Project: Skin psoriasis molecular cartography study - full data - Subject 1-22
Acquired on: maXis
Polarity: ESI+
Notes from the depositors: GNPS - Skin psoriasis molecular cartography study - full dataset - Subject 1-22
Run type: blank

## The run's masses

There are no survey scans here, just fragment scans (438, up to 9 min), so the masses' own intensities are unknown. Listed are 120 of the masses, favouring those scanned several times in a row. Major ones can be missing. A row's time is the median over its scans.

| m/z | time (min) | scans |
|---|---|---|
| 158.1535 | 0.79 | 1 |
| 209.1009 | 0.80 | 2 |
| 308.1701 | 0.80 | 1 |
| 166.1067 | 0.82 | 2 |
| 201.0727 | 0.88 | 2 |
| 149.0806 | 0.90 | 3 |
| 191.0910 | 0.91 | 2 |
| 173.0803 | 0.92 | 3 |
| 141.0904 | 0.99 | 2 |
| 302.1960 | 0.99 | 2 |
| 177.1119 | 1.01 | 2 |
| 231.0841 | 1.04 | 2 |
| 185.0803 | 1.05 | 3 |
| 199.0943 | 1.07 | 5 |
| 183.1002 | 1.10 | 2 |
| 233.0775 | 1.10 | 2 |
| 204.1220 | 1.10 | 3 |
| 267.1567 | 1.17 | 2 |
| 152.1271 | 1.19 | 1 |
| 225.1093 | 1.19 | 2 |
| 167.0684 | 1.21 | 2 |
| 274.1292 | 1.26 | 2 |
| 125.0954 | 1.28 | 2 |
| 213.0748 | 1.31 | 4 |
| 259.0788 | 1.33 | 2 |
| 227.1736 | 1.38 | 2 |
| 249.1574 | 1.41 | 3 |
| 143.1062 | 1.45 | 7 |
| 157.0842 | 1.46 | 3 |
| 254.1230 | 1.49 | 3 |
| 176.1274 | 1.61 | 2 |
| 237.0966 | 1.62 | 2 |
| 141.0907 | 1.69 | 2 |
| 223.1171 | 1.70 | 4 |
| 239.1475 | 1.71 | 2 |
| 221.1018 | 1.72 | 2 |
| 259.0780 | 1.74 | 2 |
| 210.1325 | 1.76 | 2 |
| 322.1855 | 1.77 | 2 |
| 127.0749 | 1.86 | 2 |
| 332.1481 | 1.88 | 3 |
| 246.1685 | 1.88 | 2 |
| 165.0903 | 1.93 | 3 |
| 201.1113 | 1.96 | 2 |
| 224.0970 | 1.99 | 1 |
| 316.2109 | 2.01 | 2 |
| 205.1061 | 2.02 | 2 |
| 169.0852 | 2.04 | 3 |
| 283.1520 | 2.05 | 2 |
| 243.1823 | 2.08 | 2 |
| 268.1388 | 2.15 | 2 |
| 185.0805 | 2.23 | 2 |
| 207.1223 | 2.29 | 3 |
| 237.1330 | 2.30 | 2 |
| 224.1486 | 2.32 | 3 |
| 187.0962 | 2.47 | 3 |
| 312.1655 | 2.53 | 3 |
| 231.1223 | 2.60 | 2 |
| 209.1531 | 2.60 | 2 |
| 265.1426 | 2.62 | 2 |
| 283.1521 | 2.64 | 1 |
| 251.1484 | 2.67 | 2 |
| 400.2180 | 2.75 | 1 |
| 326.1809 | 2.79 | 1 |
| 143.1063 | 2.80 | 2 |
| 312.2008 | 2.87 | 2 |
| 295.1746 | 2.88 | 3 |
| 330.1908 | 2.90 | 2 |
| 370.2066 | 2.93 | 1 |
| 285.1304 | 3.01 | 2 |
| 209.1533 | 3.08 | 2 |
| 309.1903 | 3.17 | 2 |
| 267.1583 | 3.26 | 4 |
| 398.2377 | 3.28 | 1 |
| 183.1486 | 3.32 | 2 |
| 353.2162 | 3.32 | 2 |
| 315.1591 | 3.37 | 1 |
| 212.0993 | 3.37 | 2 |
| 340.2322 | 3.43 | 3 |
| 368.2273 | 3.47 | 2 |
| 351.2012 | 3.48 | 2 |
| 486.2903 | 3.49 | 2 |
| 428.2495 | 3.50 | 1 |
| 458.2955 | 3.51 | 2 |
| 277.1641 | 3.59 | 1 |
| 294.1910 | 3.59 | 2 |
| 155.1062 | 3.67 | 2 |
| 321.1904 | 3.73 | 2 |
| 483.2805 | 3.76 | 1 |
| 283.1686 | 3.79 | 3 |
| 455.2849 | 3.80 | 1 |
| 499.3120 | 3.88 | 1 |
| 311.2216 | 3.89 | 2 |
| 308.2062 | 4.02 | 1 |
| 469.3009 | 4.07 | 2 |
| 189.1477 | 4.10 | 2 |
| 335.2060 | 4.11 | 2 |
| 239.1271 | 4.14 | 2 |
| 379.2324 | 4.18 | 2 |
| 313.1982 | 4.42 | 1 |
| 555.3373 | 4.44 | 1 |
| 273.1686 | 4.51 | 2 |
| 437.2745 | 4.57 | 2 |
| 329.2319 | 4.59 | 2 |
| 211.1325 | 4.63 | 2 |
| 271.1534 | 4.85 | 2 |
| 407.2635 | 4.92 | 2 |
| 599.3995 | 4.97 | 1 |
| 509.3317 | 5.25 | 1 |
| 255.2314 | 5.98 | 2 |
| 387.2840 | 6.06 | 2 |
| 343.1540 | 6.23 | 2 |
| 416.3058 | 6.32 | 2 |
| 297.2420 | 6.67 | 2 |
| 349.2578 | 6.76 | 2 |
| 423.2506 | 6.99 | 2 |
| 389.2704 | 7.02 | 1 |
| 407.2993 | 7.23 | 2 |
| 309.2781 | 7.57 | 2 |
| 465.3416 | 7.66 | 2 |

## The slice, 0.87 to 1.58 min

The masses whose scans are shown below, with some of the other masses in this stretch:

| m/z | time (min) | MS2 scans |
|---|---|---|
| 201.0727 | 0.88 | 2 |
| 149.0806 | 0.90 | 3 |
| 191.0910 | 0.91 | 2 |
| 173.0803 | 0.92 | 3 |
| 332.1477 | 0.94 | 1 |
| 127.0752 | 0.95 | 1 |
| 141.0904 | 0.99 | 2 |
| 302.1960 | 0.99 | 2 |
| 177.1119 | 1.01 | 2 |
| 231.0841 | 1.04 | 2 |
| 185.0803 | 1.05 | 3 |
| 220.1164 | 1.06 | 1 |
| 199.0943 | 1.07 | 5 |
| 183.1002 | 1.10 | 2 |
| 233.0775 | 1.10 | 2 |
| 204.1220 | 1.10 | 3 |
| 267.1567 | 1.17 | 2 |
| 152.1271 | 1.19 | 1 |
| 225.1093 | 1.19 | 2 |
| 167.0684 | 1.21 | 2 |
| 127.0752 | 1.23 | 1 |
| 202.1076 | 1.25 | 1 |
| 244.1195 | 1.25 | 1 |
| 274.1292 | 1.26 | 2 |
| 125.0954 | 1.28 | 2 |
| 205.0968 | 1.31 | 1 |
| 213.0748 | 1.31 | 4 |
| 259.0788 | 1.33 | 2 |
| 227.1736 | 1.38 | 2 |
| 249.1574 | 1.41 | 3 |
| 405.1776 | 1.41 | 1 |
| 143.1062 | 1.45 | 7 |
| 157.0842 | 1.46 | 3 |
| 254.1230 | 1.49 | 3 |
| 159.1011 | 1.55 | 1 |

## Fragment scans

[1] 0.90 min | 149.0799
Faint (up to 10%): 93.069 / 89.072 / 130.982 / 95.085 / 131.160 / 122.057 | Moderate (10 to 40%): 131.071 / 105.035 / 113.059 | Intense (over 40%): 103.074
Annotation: C6H13O4+; most likely C6H12O4 as [M+H]+. No structure assigned.
Fragment ions:
m/z 131.071 C6H11O3+ loss of H2O
m/z 113.059 C6H9O2+ loss of 2 H2O
m/z 103.074 C5H11O2+ loss of CH2O2
Chance of each structure for C6H12O4 [M+H]+:
Pantoic acid, CC(C)(CO)C(O)C(=O)O 0.46
not listed 0.54

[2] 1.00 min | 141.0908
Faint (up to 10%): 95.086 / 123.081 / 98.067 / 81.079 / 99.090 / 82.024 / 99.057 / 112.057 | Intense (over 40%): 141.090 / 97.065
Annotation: Ion formula C8H13O2+; adduct and structure open. A better scan would help confirm this.
Fragment ions:
m/z 141.090 C8H13O2+ precursor
m/z 123.081 C8H11O+ loss of H2O
m/z 97.065 C6H9O+ loss of C2H4O
m/z 95.086 C7H11+ loss of CH2O2

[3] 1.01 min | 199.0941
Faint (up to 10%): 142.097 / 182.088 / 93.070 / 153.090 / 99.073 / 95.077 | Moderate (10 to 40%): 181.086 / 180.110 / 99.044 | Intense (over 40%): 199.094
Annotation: Ion formula C8H16NaO4+; adduct and structure open. Another ion of the same compound would help confirm this.

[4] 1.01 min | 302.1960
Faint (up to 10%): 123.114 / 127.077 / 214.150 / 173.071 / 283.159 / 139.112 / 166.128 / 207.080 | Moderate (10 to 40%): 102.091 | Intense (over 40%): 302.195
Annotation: Best ion formula, uncertain: C15H28NO5+.
Fragment ions:
m/z 302.195 C15H28NO5+ precursor
m/z 139.112 C9H15O+
m/z 102.091 C5H12NO+

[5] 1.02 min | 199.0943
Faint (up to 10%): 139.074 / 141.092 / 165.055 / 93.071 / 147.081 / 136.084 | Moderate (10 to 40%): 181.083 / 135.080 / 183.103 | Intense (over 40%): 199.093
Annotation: Ion formula C8H16NaO4+; adduct and structure open. Another ion of the same compound would help confirm this.

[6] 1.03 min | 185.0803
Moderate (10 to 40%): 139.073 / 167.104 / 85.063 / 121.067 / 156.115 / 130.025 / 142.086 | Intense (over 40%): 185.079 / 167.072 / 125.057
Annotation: Ion formula C9H13O4+; adduct and structure open. Some main peaks are unassigned, so the spectrum may be mixed.

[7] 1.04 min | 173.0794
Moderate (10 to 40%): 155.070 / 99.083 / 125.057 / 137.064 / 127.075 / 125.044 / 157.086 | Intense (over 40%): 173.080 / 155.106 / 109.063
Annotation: Best ion formula, uncertain: C8H13O4+. A better scan would help confirm this.

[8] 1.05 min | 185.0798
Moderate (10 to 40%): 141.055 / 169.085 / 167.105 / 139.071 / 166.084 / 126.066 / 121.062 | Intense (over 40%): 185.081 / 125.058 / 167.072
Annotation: Best ion formula, uncertain: C9H13O4+.

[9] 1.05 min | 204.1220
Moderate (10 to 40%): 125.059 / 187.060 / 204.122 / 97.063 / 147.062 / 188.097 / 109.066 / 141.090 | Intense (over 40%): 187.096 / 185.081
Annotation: Best ion formula, uncertain: C9H18NO4+. Some main peaks are unassigned, so the spectrum may be mixed.

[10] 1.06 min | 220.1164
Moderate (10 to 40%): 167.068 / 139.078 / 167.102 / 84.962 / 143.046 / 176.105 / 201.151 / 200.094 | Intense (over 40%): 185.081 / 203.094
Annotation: Best ion formula, uncertain: C9H18NO5+. Some main peaks are unassigned, so the spectrum may be mixed.

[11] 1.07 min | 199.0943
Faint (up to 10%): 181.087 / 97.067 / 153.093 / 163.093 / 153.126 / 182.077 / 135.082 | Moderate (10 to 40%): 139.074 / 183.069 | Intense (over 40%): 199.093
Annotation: Ion formula C8H16NaO4+; adduct and structure open. Another ion of the same compound would help confirm this.

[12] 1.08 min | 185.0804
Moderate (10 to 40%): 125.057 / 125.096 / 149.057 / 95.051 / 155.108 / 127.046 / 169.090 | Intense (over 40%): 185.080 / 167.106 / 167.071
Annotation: Best ion formula, uncertain: C9H13O4+.

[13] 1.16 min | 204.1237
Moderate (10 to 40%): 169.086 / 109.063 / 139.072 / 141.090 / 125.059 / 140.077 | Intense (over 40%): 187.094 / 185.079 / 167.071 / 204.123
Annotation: Best ion formula, uncertain: C9H18NO4+. Some main peaks are unassigned, so the spectrum may be mixed.

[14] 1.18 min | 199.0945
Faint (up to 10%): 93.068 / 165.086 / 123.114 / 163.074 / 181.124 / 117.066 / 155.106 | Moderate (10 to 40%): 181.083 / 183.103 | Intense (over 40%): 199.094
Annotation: Ion formula C8H16NaO4+; adduct and structure open. Another ion of the same compound would help confirm this.

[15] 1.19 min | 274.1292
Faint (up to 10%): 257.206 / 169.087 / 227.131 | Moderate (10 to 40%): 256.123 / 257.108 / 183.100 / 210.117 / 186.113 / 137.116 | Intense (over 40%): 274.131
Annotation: Unknown.

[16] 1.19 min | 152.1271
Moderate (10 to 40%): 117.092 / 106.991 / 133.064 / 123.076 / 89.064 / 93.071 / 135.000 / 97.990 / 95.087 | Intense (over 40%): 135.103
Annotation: Best ion formula, uncertain: C6H18NO3+. A better scan would help confirm this.

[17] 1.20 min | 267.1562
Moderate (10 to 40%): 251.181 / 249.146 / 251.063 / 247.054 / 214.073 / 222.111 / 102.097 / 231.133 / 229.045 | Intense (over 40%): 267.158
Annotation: Best ion formula, uncertain: C13H24NaO4+. This spectrum alone may not be enough to confirm it.

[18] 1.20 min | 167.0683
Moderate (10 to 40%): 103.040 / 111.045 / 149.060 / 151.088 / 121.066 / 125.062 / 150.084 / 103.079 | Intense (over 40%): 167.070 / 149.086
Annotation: Fragments with one fitting formula: 111.045 C6H7O2+.

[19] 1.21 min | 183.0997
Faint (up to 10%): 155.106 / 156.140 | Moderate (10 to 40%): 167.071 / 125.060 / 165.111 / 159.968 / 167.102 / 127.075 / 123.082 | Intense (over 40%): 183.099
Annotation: Best ion formula, uncertain: C6H11N6O+. A better scan would help confirm this.

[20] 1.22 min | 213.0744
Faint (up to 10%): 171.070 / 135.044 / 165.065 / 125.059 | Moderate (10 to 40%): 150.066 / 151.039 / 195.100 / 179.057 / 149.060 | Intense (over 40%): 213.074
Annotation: Best ion formula, uncertain: C10H13O5+.

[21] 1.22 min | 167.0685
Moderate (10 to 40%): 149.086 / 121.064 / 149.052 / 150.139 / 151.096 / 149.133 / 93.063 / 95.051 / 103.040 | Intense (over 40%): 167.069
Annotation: Neutral losses: CH2O2 to 121.064.

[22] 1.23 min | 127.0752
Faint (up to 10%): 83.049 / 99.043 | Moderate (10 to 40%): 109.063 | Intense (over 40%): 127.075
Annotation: C7H11O2+; most likely C7H10O2 as [M+H]+. No structure assigned.
Fragment ions:
m/z 127.075 C7H11O2+ precursor
m/z 109.063 C7H9O+ loss of H2O
m/z 99.043 C5H7O2+ loss of C2H4
m/z 83.049 C5H7O+ loss of C2H4O
Chance of each structure for C7H10O2 [M+H]+:
C=CC1(C)CCC(=O)O1 0.25
not listed 0.75

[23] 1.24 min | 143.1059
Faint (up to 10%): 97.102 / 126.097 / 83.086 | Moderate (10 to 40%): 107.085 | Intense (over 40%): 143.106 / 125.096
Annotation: C8H15O2+; most likely C8H14O2 as [M+H]+. No structure assigned. Likely class: Lactones.
Fragment ions:
m/z 143.106 C8H15O2+ precursor
m/z 125.096 C8H13O+ loss of H2O
m/z 107.085 C8H11+ loss of 2 H2O
m/z 97.102 C7H13+ loss of CH2O2
m/z 83.086 C6H11+ loss of C2H4O2
Chance of each structure for C8H14O2 [M+H]+:
CCCC1CCCC(=O)O1 0.21
gamma-Octanolactone, CCCCC1CCC(=O)O1 0.12
not listed 0.67

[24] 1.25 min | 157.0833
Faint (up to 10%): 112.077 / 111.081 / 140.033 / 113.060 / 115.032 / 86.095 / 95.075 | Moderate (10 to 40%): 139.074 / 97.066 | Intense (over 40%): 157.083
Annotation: Fragments with one fitting formula: 113.060 C6H9O2+.

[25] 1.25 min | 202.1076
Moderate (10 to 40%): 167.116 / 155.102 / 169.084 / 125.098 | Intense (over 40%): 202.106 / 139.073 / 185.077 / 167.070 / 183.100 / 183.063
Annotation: Ion formula C9H16NO4+; adduct and structure open.

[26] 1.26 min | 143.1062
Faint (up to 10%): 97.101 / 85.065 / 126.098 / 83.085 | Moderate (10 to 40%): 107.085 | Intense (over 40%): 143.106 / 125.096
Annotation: C8H15O2+; most likely C8H14O2 as [M+H]+. No structure assigned. Likely class: Lactones.
Fragment ions:
m/z 143.106 C8H15O2+ precursor
m/z 125.096 C8H13O+ loss of H2O
m/z 107.085 C8H11+ loss of 2 H2O
m/z 97.101 C7H13+ loss of CH2O2
m/z 85.065 C5H9O+ loss of C3H6O
Chance of each structure for C8H14O2 [M+H]+:
CCCC1CCCC(=O)O1 0.21
gamma-Octanolactone, CCCCC1CCC(=O)O1 0.12
not listed 0.67

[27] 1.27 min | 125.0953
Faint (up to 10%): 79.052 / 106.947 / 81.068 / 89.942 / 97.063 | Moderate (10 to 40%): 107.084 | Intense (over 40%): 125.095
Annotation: Best ion formula, uncertain: C8H13O+. A better scan would help confirm this.

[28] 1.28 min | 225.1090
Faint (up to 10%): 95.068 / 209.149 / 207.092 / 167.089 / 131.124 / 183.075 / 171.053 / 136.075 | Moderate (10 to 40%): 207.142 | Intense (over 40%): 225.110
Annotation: Unknown.

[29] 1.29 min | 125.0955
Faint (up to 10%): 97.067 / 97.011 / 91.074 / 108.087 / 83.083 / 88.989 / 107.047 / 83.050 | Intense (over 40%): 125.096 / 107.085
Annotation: C8H13O+; most likely C8H12O as [M+H]+. No structure assigned. A better scan would help confirm this.
Fragment ions:
m/z 125.096 C8H13O+ precursor
m/z 107.085 C8H11+ loss of H2O
m/z 83.050 C5H7O+ loss of C3H6
Chance of each structure for C8H12O [M+H]+:
1-(3-methylcyclopent-3-en-1-yl)ethanone, CC(=O)C1CC=C(C)C1 0.08
1-(3-methylcyclopent-2-en-1-yl)ethanone, CC(=O)C1C=C(C)CC1 0.08
1-(2-methylcyclopent-2-en-1-yl)ethanone, CC(=O)C1CCC=C1C 0.07
not listed 0.77

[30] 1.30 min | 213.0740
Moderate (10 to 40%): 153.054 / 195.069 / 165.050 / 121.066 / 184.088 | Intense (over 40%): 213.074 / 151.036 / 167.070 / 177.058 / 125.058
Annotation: Best ion formula, uncertain: C10H13O5+. A better scan would help confirm this. Some main peaks are unassigned, so the spectrum may be mixed.

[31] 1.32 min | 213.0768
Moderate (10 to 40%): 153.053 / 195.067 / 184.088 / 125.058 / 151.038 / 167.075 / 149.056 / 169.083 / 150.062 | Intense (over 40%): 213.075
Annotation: Best ion formula, uncertain: C10H13O5+.

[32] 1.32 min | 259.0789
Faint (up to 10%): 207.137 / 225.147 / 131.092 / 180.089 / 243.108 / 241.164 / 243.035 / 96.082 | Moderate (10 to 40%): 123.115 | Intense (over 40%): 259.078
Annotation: Unknown.

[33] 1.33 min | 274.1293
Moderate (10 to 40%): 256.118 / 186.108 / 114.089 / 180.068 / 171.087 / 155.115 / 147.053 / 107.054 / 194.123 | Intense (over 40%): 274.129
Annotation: Neutral losses: H2O to 256.118.

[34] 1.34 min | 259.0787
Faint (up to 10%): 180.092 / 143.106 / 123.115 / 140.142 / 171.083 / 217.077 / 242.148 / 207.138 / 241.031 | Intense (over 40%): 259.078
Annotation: Unknown.

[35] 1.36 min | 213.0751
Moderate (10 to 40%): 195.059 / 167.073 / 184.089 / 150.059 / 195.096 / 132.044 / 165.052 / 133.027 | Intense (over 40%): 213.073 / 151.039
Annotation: Best ion formula, uncertain: C10H13O5+.

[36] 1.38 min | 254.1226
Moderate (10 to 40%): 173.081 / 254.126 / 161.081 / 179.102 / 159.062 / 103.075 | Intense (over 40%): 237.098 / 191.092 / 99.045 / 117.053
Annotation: Best ion formula, uncertain: C10H16N5O3+. A better scan would help confirm this.
Fragment ions:
m/z 254.126 C10H16N5O3+ precursor
m/z 237.098 C10H13N4O3+ loss of NH3
m/z 191.092 C9H11N4O+ loss of CH5NO2
m/z 173.081 C9H9N4+
m/z 161.081 C8H9N4+ loss of C2H7NO3
m/z 103.075 C5H11O2+
m/z 99.045 C5H7O2+

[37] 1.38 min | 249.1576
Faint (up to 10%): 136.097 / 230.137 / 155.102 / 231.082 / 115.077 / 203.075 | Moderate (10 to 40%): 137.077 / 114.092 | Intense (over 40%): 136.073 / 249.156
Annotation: Ion formula C12H22N2NaO2+; adduct and structure open. Another ion of the same compound would help confirm this.
Fragment ions:
m/z 249.156 C12H22N2NaO2+ precursor
m/z 136.073 C6H11NNaO+

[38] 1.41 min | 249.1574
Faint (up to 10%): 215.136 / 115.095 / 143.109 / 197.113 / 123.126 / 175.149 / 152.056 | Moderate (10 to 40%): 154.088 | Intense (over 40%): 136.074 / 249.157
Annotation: Ion formula C12H22N2NaO2+; adduct and structure open. Another ion of the same compound would help confirm this.
Fragment ions:
m/z 249.157 C12H22N2NaO2+ precursor
m/z 136.074 C6H11NNaO+

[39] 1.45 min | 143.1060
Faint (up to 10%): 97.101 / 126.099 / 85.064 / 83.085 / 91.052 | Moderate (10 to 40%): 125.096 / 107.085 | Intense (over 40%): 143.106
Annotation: C8H15O2+; most likely C8H14O2 as [M+H]+. No structure assigned.
Fragment ions:
m/z 143.106 C8H15O2+ precursor
m/z 125.096 C8H13O+ loss of H2O
m/z 107.085 C8H11+ loss of 2 H2O
m/z 97.101 C7H13+ loss of CH2O2
m/z 85.064 C5H9O+ loss of C3H6O
Chance of each structure for C8H14O2 [M+H]+:
CCCC1CCCC(=O)O1 0.21
gamma-Octanolactone, CCCCC1CCC(=O)O1 0.12
not listed 0.67

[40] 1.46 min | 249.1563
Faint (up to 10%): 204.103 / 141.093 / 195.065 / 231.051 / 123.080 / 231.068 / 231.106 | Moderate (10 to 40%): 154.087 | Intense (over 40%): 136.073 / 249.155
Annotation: Best ion formula, uncertain: C12H22N2NaO2+. Another ion of the same compound would help confirm this.
Fragment ions:
m/z 249.155 C12H22N2NaO2+ precursor
m/z 154.087 C8H12NO2+ loss of C4H10NNa
m/z 136.073 C6H11NNaO+
m/z 123.080 C8H11O+

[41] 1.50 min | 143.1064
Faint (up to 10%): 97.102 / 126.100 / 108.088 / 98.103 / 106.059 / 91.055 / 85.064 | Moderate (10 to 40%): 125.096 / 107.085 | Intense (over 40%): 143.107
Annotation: C8H15O2+; most likely C8H14O2 as [M+H]+. No structure assigned.
Fragment ions:
m/z 143.107 C8H15O2+ precursor
m/z 125.096 C8H13O+ loss of H2O
m/z 107.085 C8H11+ loss of 2 H2O
Chance of each structure for C8H14O2 [M+H]+:
gamma-Octanolactone, CCCCC1CCC(=O)O1 0.10
3,6-Octanedione, CCC(=O)CCC(=O)CC 0.04
6-methylheptane-2,5-dione, CC(=O)CCC(=O)C(C)C 0.04
3-methylheptane-2,6-dione, CC(=O)CCC(C)C(C)=O 0.03
2,5-Octanedione, CCCC(=O)CCC(C)=O 0.03
not listed 0.76

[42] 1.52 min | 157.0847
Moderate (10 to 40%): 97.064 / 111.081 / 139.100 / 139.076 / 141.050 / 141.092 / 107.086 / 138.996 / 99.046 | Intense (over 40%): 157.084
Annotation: Neutral losses: C2H4O2 to 97.064. Fragments with one fitting formula: 111.081 C7H11O+, 107.086 C8H11+.

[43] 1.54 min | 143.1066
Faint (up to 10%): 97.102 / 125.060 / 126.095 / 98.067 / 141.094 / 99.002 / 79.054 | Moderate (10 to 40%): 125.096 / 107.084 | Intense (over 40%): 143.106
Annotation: C8H15O2+; most likely C8H14O2 as [M+H]+. No structure assigned.
Fragment ions:
m/z 143.106 C8H15O2+ precursor
m/z 125.096 C8H13O+ loss of H2O
m/z 107.084 C8H11+ loss of 2 H2O
m/z 97.102 C7H13+ loss of CH2O2
m/z 79.054 C6H7+
Chance of each structure for C8H14O2 [M+H]+:
gamma-Octanolactone, CCCCC1CCC(=O)O1 0.10
3,6-Octanedione, CCC(=O)CCC(=O)CC 0.04
6-methylheptane-2,5-dione, CC(=O)CCC(=O)C(C)C 0.04
3-methylheptane-2,6-dione, CC(=O)CCC(C)C(C)=O 0.03
2,5-Octanedione, CCCC(=O)CCC(C)=O 0.03
not listed 0.76

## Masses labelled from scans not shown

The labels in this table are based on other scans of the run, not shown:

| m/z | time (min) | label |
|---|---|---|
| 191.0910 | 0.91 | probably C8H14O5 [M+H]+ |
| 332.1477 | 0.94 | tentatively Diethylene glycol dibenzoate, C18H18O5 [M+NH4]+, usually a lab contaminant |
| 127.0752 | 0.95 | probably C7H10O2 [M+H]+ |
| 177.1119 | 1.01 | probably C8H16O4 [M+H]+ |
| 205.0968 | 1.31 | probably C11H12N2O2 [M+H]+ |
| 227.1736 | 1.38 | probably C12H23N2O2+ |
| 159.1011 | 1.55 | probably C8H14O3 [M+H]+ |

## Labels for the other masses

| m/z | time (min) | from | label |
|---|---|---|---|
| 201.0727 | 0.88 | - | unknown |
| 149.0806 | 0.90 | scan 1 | probably C6H12O4 [M+H]+ |
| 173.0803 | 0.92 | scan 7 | tentatively C8H13O4+ |
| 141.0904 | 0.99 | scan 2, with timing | probably [M+H-2H2O]+ of the molecule that gives 177.1119 (C8H16O4) |
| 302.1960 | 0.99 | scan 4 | tentatively C15H28NO5+ |
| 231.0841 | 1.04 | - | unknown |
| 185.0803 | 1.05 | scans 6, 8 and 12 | probably C9H13O4+ (the spectrum may be mixed) |
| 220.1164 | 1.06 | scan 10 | tentatively C9H18NO5+ (the spectrum may be mixed) |
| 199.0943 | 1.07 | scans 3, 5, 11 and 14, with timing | probably [M+Na]+ of the molecule that gives 177.1119 (C8H16O4) |
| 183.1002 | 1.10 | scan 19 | tentatively C6H11N6O+ |
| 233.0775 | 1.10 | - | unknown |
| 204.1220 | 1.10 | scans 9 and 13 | tentatively C9H18NO4+ (the spectrum may be mixed) |
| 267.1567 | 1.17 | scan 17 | tentatively C13H24NaO4+ |
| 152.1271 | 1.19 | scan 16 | tentatively C6H18NO3+ |
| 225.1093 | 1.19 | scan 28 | unknown |
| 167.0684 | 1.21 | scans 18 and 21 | unknown |
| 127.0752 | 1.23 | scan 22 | probably C7H10O2 [M+H]+ |
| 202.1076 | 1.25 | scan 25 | probably C9H16NO4+ |
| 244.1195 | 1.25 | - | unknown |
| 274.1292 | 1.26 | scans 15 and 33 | unknown |
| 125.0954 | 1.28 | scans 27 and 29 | probably C8H12O [M+H]+ |
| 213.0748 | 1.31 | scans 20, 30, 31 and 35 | tentatively C10H13O5+ |
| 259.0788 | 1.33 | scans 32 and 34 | unknown |
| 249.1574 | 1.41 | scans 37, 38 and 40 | probably C12H22N2NaO2+ |
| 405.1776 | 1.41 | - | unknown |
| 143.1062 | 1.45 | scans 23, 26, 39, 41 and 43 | probably C8H14O2 [M+H]+ |
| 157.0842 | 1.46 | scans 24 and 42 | unknown |
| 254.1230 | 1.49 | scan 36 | tentatively C10H16N5O3+ |

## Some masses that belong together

- At 1.01 min, 3 masses probably come from one molecule, C8H16O4: 177.1119 [M+H]+, 199.0943 [M+Na]+ and 141.0904 [M+H-2H2O]+.